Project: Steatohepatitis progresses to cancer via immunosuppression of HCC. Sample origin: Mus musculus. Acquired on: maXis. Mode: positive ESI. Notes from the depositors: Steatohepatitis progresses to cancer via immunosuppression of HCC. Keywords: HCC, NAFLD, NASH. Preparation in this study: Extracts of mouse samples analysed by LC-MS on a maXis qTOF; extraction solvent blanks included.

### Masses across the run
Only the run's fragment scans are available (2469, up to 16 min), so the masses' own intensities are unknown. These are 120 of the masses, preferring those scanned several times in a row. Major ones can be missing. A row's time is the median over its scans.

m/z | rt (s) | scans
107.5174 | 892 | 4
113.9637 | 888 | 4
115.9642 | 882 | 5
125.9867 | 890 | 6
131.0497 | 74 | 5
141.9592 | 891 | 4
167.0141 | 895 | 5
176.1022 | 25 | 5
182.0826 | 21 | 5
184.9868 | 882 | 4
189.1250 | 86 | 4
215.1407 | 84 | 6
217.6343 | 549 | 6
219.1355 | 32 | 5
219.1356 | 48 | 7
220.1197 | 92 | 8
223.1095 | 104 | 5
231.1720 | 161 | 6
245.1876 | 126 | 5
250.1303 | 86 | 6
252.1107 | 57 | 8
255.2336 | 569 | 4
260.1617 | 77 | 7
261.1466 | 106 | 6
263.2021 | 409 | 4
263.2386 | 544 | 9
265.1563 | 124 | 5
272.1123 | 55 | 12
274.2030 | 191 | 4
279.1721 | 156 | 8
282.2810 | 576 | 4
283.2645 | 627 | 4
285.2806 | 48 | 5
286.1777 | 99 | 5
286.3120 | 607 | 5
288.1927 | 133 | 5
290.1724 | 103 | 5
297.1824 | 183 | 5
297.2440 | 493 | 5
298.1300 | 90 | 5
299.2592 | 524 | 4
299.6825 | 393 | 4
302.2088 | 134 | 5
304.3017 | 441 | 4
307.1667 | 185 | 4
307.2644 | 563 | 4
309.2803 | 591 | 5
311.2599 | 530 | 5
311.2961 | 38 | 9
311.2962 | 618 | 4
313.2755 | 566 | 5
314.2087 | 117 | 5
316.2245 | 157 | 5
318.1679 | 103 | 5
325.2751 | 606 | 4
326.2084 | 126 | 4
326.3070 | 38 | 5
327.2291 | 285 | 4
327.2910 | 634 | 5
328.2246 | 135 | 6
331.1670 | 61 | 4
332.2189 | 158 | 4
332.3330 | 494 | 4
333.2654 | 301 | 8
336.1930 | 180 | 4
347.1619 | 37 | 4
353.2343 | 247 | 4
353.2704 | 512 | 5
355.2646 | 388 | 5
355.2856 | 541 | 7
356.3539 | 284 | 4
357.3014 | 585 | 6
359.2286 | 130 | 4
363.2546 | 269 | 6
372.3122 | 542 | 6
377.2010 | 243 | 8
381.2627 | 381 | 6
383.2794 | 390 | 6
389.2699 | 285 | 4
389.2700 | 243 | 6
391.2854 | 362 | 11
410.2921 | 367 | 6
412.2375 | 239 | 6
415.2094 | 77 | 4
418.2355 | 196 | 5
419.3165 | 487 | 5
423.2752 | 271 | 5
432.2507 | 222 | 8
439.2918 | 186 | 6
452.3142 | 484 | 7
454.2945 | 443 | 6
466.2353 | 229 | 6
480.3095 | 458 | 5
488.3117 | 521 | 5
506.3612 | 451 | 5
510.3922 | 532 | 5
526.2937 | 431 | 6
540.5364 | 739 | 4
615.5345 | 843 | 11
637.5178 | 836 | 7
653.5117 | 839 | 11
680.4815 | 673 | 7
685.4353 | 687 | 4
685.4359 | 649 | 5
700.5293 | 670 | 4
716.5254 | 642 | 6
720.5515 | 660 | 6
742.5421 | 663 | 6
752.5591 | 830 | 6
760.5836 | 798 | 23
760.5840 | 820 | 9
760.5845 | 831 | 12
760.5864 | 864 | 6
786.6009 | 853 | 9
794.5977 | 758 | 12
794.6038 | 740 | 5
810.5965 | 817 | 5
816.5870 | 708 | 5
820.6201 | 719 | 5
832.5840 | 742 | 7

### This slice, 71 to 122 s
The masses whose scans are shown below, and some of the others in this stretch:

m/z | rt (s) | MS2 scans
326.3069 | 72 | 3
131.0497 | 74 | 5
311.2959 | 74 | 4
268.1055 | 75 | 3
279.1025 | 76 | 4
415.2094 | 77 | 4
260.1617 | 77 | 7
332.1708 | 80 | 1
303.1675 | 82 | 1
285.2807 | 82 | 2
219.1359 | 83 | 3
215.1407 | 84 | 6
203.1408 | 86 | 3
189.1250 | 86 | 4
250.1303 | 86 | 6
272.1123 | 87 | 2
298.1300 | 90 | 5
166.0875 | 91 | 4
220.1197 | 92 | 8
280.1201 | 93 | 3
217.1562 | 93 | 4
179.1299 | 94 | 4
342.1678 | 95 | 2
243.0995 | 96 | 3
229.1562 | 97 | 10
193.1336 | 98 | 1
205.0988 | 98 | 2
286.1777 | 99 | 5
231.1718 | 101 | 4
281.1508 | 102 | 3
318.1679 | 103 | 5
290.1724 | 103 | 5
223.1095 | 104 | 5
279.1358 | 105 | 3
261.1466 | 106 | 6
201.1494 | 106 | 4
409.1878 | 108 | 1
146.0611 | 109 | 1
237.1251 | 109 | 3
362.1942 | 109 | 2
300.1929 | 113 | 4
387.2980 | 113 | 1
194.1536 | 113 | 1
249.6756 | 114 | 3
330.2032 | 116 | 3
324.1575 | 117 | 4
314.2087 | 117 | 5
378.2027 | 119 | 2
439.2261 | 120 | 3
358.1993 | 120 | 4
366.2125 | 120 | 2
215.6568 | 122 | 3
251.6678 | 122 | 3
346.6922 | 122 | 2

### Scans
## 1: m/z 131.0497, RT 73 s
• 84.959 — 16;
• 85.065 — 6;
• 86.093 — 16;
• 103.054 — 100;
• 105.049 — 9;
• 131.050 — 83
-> Composition C9H7O+; not identified further.
Annotated peaks:
- 131.050: C9H7O+ (precursor)
- 103.054: C8H7+

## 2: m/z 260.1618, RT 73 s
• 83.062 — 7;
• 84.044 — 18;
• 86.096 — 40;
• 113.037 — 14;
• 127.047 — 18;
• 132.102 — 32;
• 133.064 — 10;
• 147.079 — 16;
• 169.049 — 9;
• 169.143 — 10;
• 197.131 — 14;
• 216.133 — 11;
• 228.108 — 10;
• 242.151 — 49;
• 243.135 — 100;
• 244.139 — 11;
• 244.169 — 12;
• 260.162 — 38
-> C11H22N3O4+; most likely C11H21N3O4 as [M+H]+. No structure assigned. Likely class: Carboxylic acids and derivatives.
Candidates, with the chance of each:
- Pyroglutamylleucine, CC(C)CC(NC(=O)C1CCC(=O)N1)C(=O)O as [M+NH4]+, p=0.08
- CC(C)CC(NC(=O)CCC(N)C(N)=O)C(=O)O as [M+H]+ (in silico), p=0.04
- not listed, p=0.88
Annotated peaks:
- 260.162: C11H22N3O4+ (precursor)
- 243.135: C11H19N2O4+
- 242.151: C11H20N3O3+
- 216.133: C9H18N3O3+
- 197.131: C10H17N2O2+
- 133.064: C9H9O+
- 132.102: C6H14NO2+
- 86.096: C5H12N+
- 84.044: C4H6NO+
- 83.062: C4H7N2+

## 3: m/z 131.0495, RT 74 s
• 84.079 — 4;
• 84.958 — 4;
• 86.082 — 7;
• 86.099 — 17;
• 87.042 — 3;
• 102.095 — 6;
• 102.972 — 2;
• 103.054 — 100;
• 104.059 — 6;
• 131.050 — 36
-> Composition C9H7O+; not identified further.
Annotated peaks:
- 131.050: C9H7O+ (precursor)
- 103.054: C8H7+

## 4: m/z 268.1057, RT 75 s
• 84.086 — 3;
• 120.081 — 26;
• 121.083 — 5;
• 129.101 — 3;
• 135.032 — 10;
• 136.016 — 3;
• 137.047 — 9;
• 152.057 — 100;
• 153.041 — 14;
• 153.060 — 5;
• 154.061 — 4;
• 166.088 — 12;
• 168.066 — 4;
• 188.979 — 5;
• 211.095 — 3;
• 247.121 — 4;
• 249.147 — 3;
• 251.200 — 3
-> C10H14N5O4+; most likely C10H13N5O4 as [M+H]+. No structure assigned.
Annotated peaks:
- 153.041: C5H5N4O2+
- 152.057: C5H6N5O+
- 137.047: C5H5N4O+
- 120.081: C8H10N+

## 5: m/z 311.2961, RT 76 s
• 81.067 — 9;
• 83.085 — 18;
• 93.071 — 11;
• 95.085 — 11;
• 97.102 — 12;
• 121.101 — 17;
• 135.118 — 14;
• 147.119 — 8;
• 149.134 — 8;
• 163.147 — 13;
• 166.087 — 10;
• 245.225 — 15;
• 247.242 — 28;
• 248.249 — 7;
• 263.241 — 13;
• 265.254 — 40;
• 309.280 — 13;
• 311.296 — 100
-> C20H38O2, [M+H]+: FA 18:1 ethyl ester or an isomer (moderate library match).
Annotated peaks:
- 311.296: C20H39O2+ (precursor)
- 265.254: C18H33O+
- 247.242: C18H31+
- 163.147: C12H19+
- 149.134: C11H17+
- 135.118: C10H15+
- 121.101: C9H13+
- 97.102: C7H13+
- 95.085: C7H11+
- 93.071: C7H9+
- 83.085: C6H11+

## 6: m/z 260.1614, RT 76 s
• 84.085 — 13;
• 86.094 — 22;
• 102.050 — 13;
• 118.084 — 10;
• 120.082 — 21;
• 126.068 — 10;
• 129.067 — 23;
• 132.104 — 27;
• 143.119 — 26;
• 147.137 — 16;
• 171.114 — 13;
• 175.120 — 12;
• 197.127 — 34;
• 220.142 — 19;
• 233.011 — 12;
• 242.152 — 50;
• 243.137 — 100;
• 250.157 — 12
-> Composition C11H22N3O4+; not identified further.
Candidates, with the chance of each:
- Pyroglutamylleucine, CC(C)CC(NC(=O)C1CCC(=O)N1)C(=O)O as [M+NH4]+, p=0.05
- Gln-Leu, CC(C)CC(NC(=O)C(N)CCC(N)=O)C(=O)O as [M+H]+, p=0.04
- CC(C)CC(NC(=O)CCC(N)C(N)=O)C(=O)O as [M+H]+ (in silico), p=0.04
- not listed, p=0.87
Annotated peaks:
- 243.137: C11H19N2O4+
- 242.152: C11H20N3O3+
- 171.114: C8H15N2O2+
- 143.119: C7H15N2O+
- 129.067: C5H9N2O2+
- 120.082: C8H10N+

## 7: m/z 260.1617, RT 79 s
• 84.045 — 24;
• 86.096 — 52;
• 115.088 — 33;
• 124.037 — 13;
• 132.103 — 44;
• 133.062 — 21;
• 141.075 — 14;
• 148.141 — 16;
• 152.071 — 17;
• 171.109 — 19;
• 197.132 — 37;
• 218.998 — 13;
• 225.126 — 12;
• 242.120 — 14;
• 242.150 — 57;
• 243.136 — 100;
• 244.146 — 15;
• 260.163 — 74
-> Composition C11H22N3O4+; not identified further.
Candidates, with the chance of each:
- Pyroglutamylleucine, CC(C)CC(NC(=O)C1CCC(=O)N1)C(=O)O as [M+NH4]+, p=0.22
- Gln-Leu, CC(C)CC(NC(=O)C(N)CCC(N)=O)C(=O)O as [M+H]+, p=0.03
- CC(C)CC(NC(=O)CCC(N)C(N)=O)C(=O)O as [M+H]+ (in silico), p=0.03
- not listed, p=0.72
Annotated peaks:
- 260.163: C11H22N3O4+ (precursor)
- 243.136: C11H19N2O4+
- 242.150: C11H20N3O3+
- 225.126: C11H17N2O3+
- 152.071: C8H10NO2+
- 133.062: C4H9N2O3+
- 132.103: C6H14NO2+
- 115.088: C5H11N2O+
- 86.096: C5H12N+
- 84.045: C4H6NO+

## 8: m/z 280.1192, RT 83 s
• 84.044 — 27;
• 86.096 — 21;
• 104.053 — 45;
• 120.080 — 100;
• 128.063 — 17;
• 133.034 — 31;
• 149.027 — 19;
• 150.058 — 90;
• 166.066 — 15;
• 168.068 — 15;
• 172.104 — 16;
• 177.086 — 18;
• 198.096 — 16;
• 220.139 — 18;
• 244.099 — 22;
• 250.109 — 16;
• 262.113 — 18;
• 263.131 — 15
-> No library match. Tentative formulas, best first: C11H22NO5S+, score 0.23. Neutral losses: CH2O to 250.109, 2 H2O to 244.099. Low-mass fragments fit 86.096 C5H12N+.

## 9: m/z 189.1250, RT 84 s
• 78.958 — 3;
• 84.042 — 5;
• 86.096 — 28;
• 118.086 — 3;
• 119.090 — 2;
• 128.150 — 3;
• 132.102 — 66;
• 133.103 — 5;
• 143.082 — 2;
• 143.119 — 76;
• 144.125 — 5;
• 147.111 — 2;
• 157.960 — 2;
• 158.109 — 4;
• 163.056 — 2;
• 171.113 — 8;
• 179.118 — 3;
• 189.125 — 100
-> C8H17N2O3+; most likely C8H16N2O3 as [M+H]+. No structure assigned.
Candidates for C8H16N2O3 [M+H]+, with the chance of each:
- Gly-Ile, CCC(C)C(NC(=O)CN)C(=O)O, p=0.17
- not listed, p=0.83
Annotated peaks:
- 189.125: C8H17N2O3+ (precursor)
- 171.113: C8H15N2O2+
- 143.119: C7H15N2O+
- 132.102: C6H14NO2+
- 118.086: C5H12NO2+
- 86.096: C5H12N+

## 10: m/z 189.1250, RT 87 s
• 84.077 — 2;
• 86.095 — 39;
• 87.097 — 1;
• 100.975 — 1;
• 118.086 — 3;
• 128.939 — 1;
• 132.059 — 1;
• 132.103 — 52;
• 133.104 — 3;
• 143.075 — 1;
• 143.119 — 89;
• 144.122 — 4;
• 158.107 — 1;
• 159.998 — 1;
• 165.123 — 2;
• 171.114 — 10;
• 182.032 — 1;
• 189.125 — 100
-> C8H17N2O3+; most likely C8H16N2O3 as [M+H]+. No structure assigned. Likely class: Carboxylic acids and derivatives.
Candidates for C8H16N2O3 [M+H]+, with the chance of each:
- Gly-Ile, CCC(C)C(NC(=O)CN)C(=O)O, p=0.17
- not listed, p=0.83
Annotated peaks:
- 189.125: C8H17N2O3+ (precursor)
- 171.114: C8H15N2O2+
- 143.119: C7H15N2O+
- 132.103: C6H14NO2+
- 86.095: C5H12N+

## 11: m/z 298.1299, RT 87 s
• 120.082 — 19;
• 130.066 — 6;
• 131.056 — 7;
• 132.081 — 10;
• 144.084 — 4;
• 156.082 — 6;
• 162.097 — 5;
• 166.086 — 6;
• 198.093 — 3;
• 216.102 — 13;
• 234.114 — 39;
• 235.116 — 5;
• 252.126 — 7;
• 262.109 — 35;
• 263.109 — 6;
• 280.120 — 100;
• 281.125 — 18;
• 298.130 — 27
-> Level 3: related to the [M+H]+ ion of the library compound, O=CC(NC(Cc1ccccc1)C(=O)O)C(O)C(O)C(O)CO, with -CH2O (-30.0106 Da). That gives C14H19NO6 ([M+H]+). Treat the relationship as a lead only.
Annotated peaks:
- 298.130: C14H20NO6+ (precursor)
- 280.120: C14H18NO5+
- 262.109: C14H16NO4+
- 234.114: C13H16NO3+
- 216.102: C13H14NO2+
- 198.093: C13H12NO+
- 166.086: C9H12NO2+
- 156.082: C11H10N+
- 132.081: C9H10N+
- 130.066: C9H8N+
- 120.082: C8H10N+

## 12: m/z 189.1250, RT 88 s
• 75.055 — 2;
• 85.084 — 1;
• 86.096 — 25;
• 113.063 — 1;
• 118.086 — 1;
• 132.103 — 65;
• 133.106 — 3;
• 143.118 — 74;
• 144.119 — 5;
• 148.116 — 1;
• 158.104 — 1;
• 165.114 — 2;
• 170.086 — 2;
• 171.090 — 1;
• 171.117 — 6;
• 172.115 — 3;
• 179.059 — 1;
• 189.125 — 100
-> C8H17N2O3+; most likely C8H16N2O3 as [M+H]+. No structure assigned.
Candidates for C8H16N2O3 [M+H]+, with the chance of each:
- Gly-Ile, CCC(C)C(NC(=O)CN)C(=O)O, p=0.17
- not listed, p=0.83
Annotated peaks:
- 189.125: C8H17N2O3+ (precursor)
- 143.118: C7H15N2O+
- 132.103: C6H14NO2+
- 86.096: C5H12N+

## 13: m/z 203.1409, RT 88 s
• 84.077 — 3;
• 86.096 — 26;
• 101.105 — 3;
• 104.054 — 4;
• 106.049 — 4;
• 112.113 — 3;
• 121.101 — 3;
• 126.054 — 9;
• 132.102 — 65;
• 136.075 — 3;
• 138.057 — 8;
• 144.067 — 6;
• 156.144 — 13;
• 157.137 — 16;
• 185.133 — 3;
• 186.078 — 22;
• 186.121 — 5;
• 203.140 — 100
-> C9H19N2O3+; most likely C9H18N2O3 as [M+H]+. No structure assigned.
Candidates for C9H18N2O3 [M+H]+, with the chance of each:
- Ala-Leu, CC(C)CC(NC(=O)C(C)N)C(=O)O, p=0.36
- Ala-Ile, CCC(C)C(NC(=O)C(C)N)C(=O)O, p=0.13
- not listed, p=0.51
Annotated peaks:
- 203.140: C9H19N2O3+ (precursor)
- 144.067: C6H10NO3+
- 136.075: C8H10NO+
- 132.102: C6H14NO2+
- 126.054: C6H8NO2+
- 112.113: C7H14N+
- 106.049: C3H8NO3+
- 86.096: C5H12N+

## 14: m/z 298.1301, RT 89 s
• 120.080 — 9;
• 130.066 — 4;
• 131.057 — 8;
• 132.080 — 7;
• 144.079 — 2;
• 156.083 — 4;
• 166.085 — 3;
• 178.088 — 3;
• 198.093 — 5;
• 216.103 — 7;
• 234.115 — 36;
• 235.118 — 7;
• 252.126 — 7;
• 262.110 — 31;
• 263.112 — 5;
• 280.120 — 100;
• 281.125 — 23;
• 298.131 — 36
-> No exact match. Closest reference: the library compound, O=CC(NC(Cc1ccccc1)C(=O)O)C(O)C(O)C(O)CO ([M+H]+ 328.1391), shifted by -30.0106 (-CH2O). Ion C14H20NO6+, neutral C14H19NO6. The scaffold is a hypothesis.
Annotated peaks:
- 298.131: C14H20NO6+ (precursor)
- 280.120: C14H18NO5+
- 262.110: C14H16NO4+
- 252.126: C13H18NO4+
- 234.115: C13H16NO3+
- 216.103: C13H14NO2+
- 198.093: C13H12NO+
- 178.088: C10H12NO2+
- 166.085: C9H12NO2+
- 132.080: C9H10N+
- 130.066: C9H8N+
- 120.080: C8H10N+

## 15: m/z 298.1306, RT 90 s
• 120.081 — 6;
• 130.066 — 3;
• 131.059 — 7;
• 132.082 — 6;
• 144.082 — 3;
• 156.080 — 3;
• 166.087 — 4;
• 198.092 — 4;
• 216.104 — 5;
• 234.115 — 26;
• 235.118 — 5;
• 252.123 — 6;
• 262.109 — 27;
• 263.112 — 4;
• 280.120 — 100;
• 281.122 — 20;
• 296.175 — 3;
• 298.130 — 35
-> C14H20NO6+; most likely C14H19NO6 as [M+H]+. No structure assigned.
Candidates for C14H19NO6 [M+H]+, with the chance of each:
- O=C(O)C(Cc1ccccc1)NCC1(O)OCC(O)C1O, p=0.24
- O=C(O)C(Cc1ccccc1)NCC(=O)C(O)C(O)CO, p=0.19
- not listed, p=0.57
Annotated peaks:
- 298.130: C14H20NO6+ (precursor)
- 280.120: C14H18NO5+
- 262.109: C14H16NO4+
- 252.123: C13H18NO4+
- 234.115: C13H16NO3+
- 216.104: C13H14NO2+
- 198.092: C13H12NO+
- 132.082: C9H10N+
- 120.081: C8H10N+

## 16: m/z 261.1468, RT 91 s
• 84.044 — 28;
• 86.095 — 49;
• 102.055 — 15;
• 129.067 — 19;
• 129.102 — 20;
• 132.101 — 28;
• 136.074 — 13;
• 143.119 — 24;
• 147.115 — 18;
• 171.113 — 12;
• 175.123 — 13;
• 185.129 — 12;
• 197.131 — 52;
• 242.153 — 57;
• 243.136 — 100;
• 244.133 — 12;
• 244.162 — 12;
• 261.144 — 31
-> C11H21N2O5+; most likely C11H20N2O5 as [M+H]+. No structure assigned.
Candidates for C11H20N2O5 [M+H]+, with the chance of each:
- Glu-Leu, CC(C)CC(NC(=O)C(N)CCC(=O)O)C(=O)O, p=0.17
- glutamylisoleucine, CCC(C)C(NC(=O)C(N)CCC(=O)O)C(=O)O, p=0.14
- gamma-Glutamylleucine, CC(C)CC(NC(=O)CCC(N)C(=O)O)C(=O)O, p=0.05
- not listed, p=0.64
Annotated peaks:
- 261.144: C11H21N2O5+ (precursor)
- 243.136: C11H19N2O4+
- 197.131: C10H17N2O2+
- 185.129: C9H17N2O2+
- 171.113: C8H15N2O2+
- 147.115: C6H15N2O2+
- 143.119: C7H15N2O+
- 136.074: C8H10NO+
- 132.101: C6H14NO2+
- 129.102: C6H13N2O+
- 129.067: C5H9N2O2+
- 102.055: C4H8NO2+
- 86.095: C5H12N+
- 84.044: C4H6NO+

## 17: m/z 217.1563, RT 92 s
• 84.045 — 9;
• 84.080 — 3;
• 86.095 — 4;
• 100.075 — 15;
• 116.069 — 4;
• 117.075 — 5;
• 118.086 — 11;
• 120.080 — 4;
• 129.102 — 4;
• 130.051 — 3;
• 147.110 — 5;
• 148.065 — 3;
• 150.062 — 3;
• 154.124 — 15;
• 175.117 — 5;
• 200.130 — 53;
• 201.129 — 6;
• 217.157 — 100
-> C10H21N2O3+; most likely C10H20N2O3 as [M+H]+. No structure assigned.
Candidates for C10H20N2O3 [M+H]+, with the chance of each:
- 2-(5-aminopentanoylamino)-3-methylbutanoic acid, CC(C)C(NC(=O)CCCCN)C(=O)O, p=0.34
- not listed, p=0.66
Annotated peaks:
- 217.157: C10H21N2O3+ (precursor)
- 200.130: C10H18NO3+
- 154.124: C9H16NO+
- 130.051: C5H8NO3+
- 129.102: C6H13N2O+
- 120.080: C8H10N+
- 118.086: C5H12NO2+
- 116.069: C5H10NO2+
- 100.075: C5H10NO+
- 86.095: C5H12N+
- 84.080: C5H10N+
- 84.045: C4H6NO+

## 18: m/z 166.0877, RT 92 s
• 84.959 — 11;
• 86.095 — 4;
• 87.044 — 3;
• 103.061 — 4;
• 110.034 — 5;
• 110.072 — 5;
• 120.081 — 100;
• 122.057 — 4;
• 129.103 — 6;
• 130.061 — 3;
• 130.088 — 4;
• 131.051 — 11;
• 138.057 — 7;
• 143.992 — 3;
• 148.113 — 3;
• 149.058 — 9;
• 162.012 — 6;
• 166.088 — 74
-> C9H12NO2+; most likely C9H11NO2 as [M+H]+. No structure assigned.
Candidates, with the chance of each:
- Phenylalanine, NC(Cc1ccccc1)C(=O)O as [M+H]+, p=0.10
- Cinnamic acid, O=C(O)C=Cc1ccccc1 as [M+NH4]+, p=0.09
- not listed, p=0.81
Annotated peaks:
- 166.088: C9H12NO2+ (precursor)
- 120.081: C8H10N+

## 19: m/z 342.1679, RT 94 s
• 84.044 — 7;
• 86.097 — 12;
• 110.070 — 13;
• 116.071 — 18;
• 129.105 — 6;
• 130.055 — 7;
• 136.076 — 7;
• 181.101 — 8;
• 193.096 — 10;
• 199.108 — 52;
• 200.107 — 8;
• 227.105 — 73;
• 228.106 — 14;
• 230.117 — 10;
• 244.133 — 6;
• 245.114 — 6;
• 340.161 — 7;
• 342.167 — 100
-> C15H24N3O6+; most likely C15H23N3O6 as [M+H]+. No structure assigned.
Candidates for C15H23N3O6 [M+H]+, with the chance of each:
- Pro-Glu-Pro, O=C(O)CCC(NC(=O)C1CCCN1)C(=O)N1CCCC1C(=O)O, p=0.24
- not listed, p=0.76
Annotated peaks:
- 342.167: C15H24N3O6+ (precursor)
- 245.114: C10H17N2O5+
- 230.117: C14H16NO2+
- 200.107: C13H14NO+
- 199.108: C9H15N2O3+
- 193.096: C10H13N2O2+
- 181.101: C14H13+
- 136.076: C8H10NO+
- 116.071: C5H10NO2+
- 110.070: C5H8N3+
- 86.097: C5H12N+
- 84.044: C4H6NO+

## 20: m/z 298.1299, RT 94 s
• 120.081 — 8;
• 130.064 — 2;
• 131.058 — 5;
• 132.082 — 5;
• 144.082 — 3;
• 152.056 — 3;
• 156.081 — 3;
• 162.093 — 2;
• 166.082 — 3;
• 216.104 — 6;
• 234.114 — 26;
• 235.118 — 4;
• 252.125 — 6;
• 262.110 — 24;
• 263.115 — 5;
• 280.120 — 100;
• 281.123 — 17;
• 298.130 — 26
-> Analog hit: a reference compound | O=CC(NC(Cc1ccccc1)C(=O)O)C(O)C(O)C(O)CO | [M+H]+ | delta -30.0106 | -CH2O. So [M+H]+ of C14H19NO6. Treat the relationship as a lead only.
Annotated peaks:
- 298.130: C14H20NO6+ (precursor)
- 280.120: C14H18NO5+
- 262.110: C14H16NO4+
- 252.125: C13H18NO4+
- 234.114: C13H16NO3+
- 216.104: C13H14NO2+
- 162.093: C10H12NO+
- 156.081: C11H10N+
- 144.082: C10H10N+
- 132.082: C9H10N+
- 130.064: C9H8N+
- 120.081: C8H10N+

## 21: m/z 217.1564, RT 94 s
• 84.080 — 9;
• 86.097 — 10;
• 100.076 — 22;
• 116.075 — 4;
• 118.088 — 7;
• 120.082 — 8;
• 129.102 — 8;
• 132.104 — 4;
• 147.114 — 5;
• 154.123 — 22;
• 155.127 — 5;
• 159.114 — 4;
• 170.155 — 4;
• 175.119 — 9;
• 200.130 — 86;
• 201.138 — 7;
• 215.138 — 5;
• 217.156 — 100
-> C10H21N2O3+; most likely C10H20N2O3 as [M+H]+. No structure assigned.
Candidates for C10H20N2O3 [M+H]+, with the chance of each:
- 2-(5-aminopentanoylamino)-3-methylbutanoic acid, CC(C)C(NC(=O)CCCCN)C(=O)O, p=0.34
- not listed, p=0.66
Annotated peaks:
- 217.156: C10H21N2O3+ (precursor)
- 200.130: C10H18NO3+
- 159.114: C7H15N2O2+
- 154.123: C9H16NO+
- 147.114: C6H15N2O2+
- 129.102: C6H13N2O+
- 120.082: C8H10N+
- 118.088: C5H12NO2+
- 100.076: C5H10NO+
- 86.097: C5H12N+
- 84.080: C5H10N+

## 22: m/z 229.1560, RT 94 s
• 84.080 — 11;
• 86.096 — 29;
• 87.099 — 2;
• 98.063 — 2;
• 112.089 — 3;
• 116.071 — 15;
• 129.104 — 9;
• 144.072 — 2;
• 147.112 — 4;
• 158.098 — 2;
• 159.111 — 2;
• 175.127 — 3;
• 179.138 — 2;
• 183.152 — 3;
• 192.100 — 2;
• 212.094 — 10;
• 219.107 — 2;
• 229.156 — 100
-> Composition C11H21N2O3+; not identified further. May be an in-source fragment.
Annotated peaks:
- 229.156: C11H21N2O3+ (precursor)
- 179.138: C7H19N2O3+
- 158.098: C11H12N+
- 147.112: C6H15N2O2+
- 129.104: C6H13N2O+
- 116.071: C5H10NO2+
- 86.096: C5H12N+
- 84.080: C5H10N+

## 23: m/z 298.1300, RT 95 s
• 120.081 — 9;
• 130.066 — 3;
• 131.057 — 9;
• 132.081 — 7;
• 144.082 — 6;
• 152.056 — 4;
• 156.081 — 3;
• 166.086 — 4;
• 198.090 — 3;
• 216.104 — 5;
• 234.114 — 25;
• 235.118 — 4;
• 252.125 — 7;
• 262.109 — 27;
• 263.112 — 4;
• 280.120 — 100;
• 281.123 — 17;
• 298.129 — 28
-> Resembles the [M+H]+ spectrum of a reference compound (O=C(O)C(O)C(O)C(O)C(O)CNCC(O)c1ccccc1, m/z 316.1391); the precursor differs by -H2O. Ion formula C14H20NO6+. Treat the relationship as a lead only.
Annotated peaks:
- 298.129: C14H20NO6+ (precursor)
- 280.120: C14H18NO5+
- 262.109: C14H16NO4+
- 252.125: C13H18NO4+
- 234.114: C13H16NO3+
- 216.104: C13H14NO2+
- 198.090: C13H12NO+
- 156.081: C11H10N+
- 144.082: C10H10N+
- 132.081: C9H10N+
- 130.066: C9H8N+
- 120.081: C8H10N+

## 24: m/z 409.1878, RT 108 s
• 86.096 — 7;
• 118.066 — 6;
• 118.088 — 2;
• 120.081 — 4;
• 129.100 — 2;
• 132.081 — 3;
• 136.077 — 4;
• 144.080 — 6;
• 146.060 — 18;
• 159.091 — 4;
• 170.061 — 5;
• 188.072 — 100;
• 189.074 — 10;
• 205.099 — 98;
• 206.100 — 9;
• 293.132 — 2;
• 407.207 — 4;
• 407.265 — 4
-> Composition C22H25N4O4+; not identified further.
Annotated peaks:
- 205.099: C11H13N2O2+
- 188.072: C11H10NO2+
- 170.061: C11H8NO+
- 159.091: C10H11N2+
- 146.060: C9H8NO+
- 144.080: C10H10N+
- 118.066: C8H8N+
- 86.096: C5H12N+

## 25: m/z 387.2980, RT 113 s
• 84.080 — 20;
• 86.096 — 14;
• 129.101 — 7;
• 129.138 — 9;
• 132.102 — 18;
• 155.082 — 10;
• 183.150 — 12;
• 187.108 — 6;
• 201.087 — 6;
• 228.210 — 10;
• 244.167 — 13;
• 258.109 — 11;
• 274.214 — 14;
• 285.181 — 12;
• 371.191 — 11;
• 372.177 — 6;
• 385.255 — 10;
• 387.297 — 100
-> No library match. Formula: undetermined. Low-mass fragments fit 129.138 C7H17N2+, 86.096 C5H12N+, 84.080 C5H10N+.

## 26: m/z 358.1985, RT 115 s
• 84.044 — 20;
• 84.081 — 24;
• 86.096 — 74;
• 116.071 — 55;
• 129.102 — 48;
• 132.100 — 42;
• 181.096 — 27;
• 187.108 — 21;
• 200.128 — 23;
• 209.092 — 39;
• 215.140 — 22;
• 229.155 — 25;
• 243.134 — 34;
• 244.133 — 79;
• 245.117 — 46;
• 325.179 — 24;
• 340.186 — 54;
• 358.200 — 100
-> C16H28N3O6+; most likely C16H27N3O6 as [M+H]+. No structure assigned.
Annotated peaks:
- 358.200: C16H28N3O6+ (precursor)
- 340.186: C16H26N3O5+
- 245.117: C15H17O3+
- 244.133: C15H18NO2+
- 243.134: C11H19N2O4+
- 229.155: C11H21N2O3+
- 215.140: C10H19N2O3+
- 209.092: C10H13N2O3+
- 200.128: C10H18NO3+
- 187.108: C8H15N2O3+
- 181.096: C9H13N2O2+
- 129.102: C6H13N2O+
- 116.071: C5H10NO2+
- 86.096: C5H12N+
- 84.081: C5H10N+
- 84.044: C4H6NO+

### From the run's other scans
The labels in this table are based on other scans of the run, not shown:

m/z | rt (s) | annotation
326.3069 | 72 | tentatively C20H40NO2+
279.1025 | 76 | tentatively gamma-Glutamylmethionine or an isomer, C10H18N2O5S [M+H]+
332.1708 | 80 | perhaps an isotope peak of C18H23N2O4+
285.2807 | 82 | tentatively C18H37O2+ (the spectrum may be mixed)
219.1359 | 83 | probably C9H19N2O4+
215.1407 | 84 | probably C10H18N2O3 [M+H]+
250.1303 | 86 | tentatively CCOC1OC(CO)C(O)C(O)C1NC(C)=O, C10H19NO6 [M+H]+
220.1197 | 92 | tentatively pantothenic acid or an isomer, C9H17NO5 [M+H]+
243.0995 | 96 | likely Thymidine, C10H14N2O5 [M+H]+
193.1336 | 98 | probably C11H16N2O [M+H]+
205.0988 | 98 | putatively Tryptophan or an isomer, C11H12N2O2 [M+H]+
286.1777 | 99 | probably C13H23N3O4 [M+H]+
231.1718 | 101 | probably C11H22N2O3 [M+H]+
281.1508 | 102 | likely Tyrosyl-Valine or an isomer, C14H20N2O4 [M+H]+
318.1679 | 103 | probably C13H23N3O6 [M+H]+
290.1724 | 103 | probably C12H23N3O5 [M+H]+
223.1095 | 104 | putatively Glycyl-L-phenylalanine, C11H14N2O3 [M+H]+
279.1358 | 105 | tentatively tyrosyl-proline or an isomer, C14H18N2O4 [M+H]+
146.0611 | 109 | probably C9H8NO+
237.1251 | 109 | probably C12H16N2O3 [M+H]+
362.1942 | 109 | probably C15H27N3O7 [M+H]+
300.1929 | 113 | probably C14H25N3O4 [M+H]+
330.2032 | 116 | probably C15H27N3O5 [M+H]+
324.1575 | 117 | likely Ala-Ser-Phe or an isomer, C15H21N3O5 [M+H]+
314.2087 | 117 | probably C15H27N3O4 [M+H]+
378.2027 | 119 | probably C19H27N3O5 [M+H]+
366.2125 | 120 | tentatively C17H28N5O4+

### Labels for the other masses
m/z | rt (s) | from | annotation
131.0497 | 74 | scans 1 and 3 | C9H7O+
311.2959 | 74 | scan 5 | tentatively FA 18:1 ethyl ester or an isomer, C20H38O2 [M+H]+
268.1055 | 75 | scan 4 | probably C10H13N5O4 [M+H]+
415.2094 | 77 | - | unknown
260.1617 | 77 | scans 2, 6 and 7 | probably C11H21N3O4 [M+H]+
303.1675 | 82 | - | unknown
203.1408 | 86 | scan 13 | probably C9H18N2O3 [M+H]+
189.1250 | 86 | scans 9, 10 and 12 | probably C8H16N2O3 [M+H]+
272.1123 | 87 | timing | probably [M+Na]+ of the molecule that gives 250.1303 (tentatively CCOC1OC(CO)C(O)C(O)C1NC(C)=O)
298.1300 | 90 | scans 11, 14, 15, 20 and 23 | probably C14H19NO6 [M+H]+
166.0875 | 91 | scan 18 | probably C9H11NO2 [M+H]+
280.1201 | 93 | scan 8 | unknown
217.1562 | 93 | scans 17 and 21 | probably C10H20N2O3 [M+H]+
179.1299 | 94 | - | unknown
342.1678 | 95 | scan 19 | probably C15H23N3O6 [M+H]+
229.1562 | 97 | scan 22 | C11H21N2O3+
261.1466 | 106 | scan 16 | probably C11H20N2O5 [M+H]+
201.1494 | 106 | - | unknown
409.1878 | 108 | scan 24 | C22H25N4O4+
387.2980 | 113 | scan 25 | unknown
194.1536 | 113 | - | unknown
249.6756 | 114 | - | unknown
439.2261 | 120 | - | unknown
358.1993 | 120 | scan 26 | probably C16H27N3O6 [M+H]+
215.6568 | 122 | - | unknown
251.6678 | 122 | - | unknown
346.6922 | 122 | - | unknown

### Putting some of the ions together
- At 86 s, 2 masses probably come from one molecule, tentatively CCOC1OC(CO)C(O)C(O)C1NC(C)=O (C10H19NO6): 250.1303 [M+H]+ and 272.1123 [M+Na]+.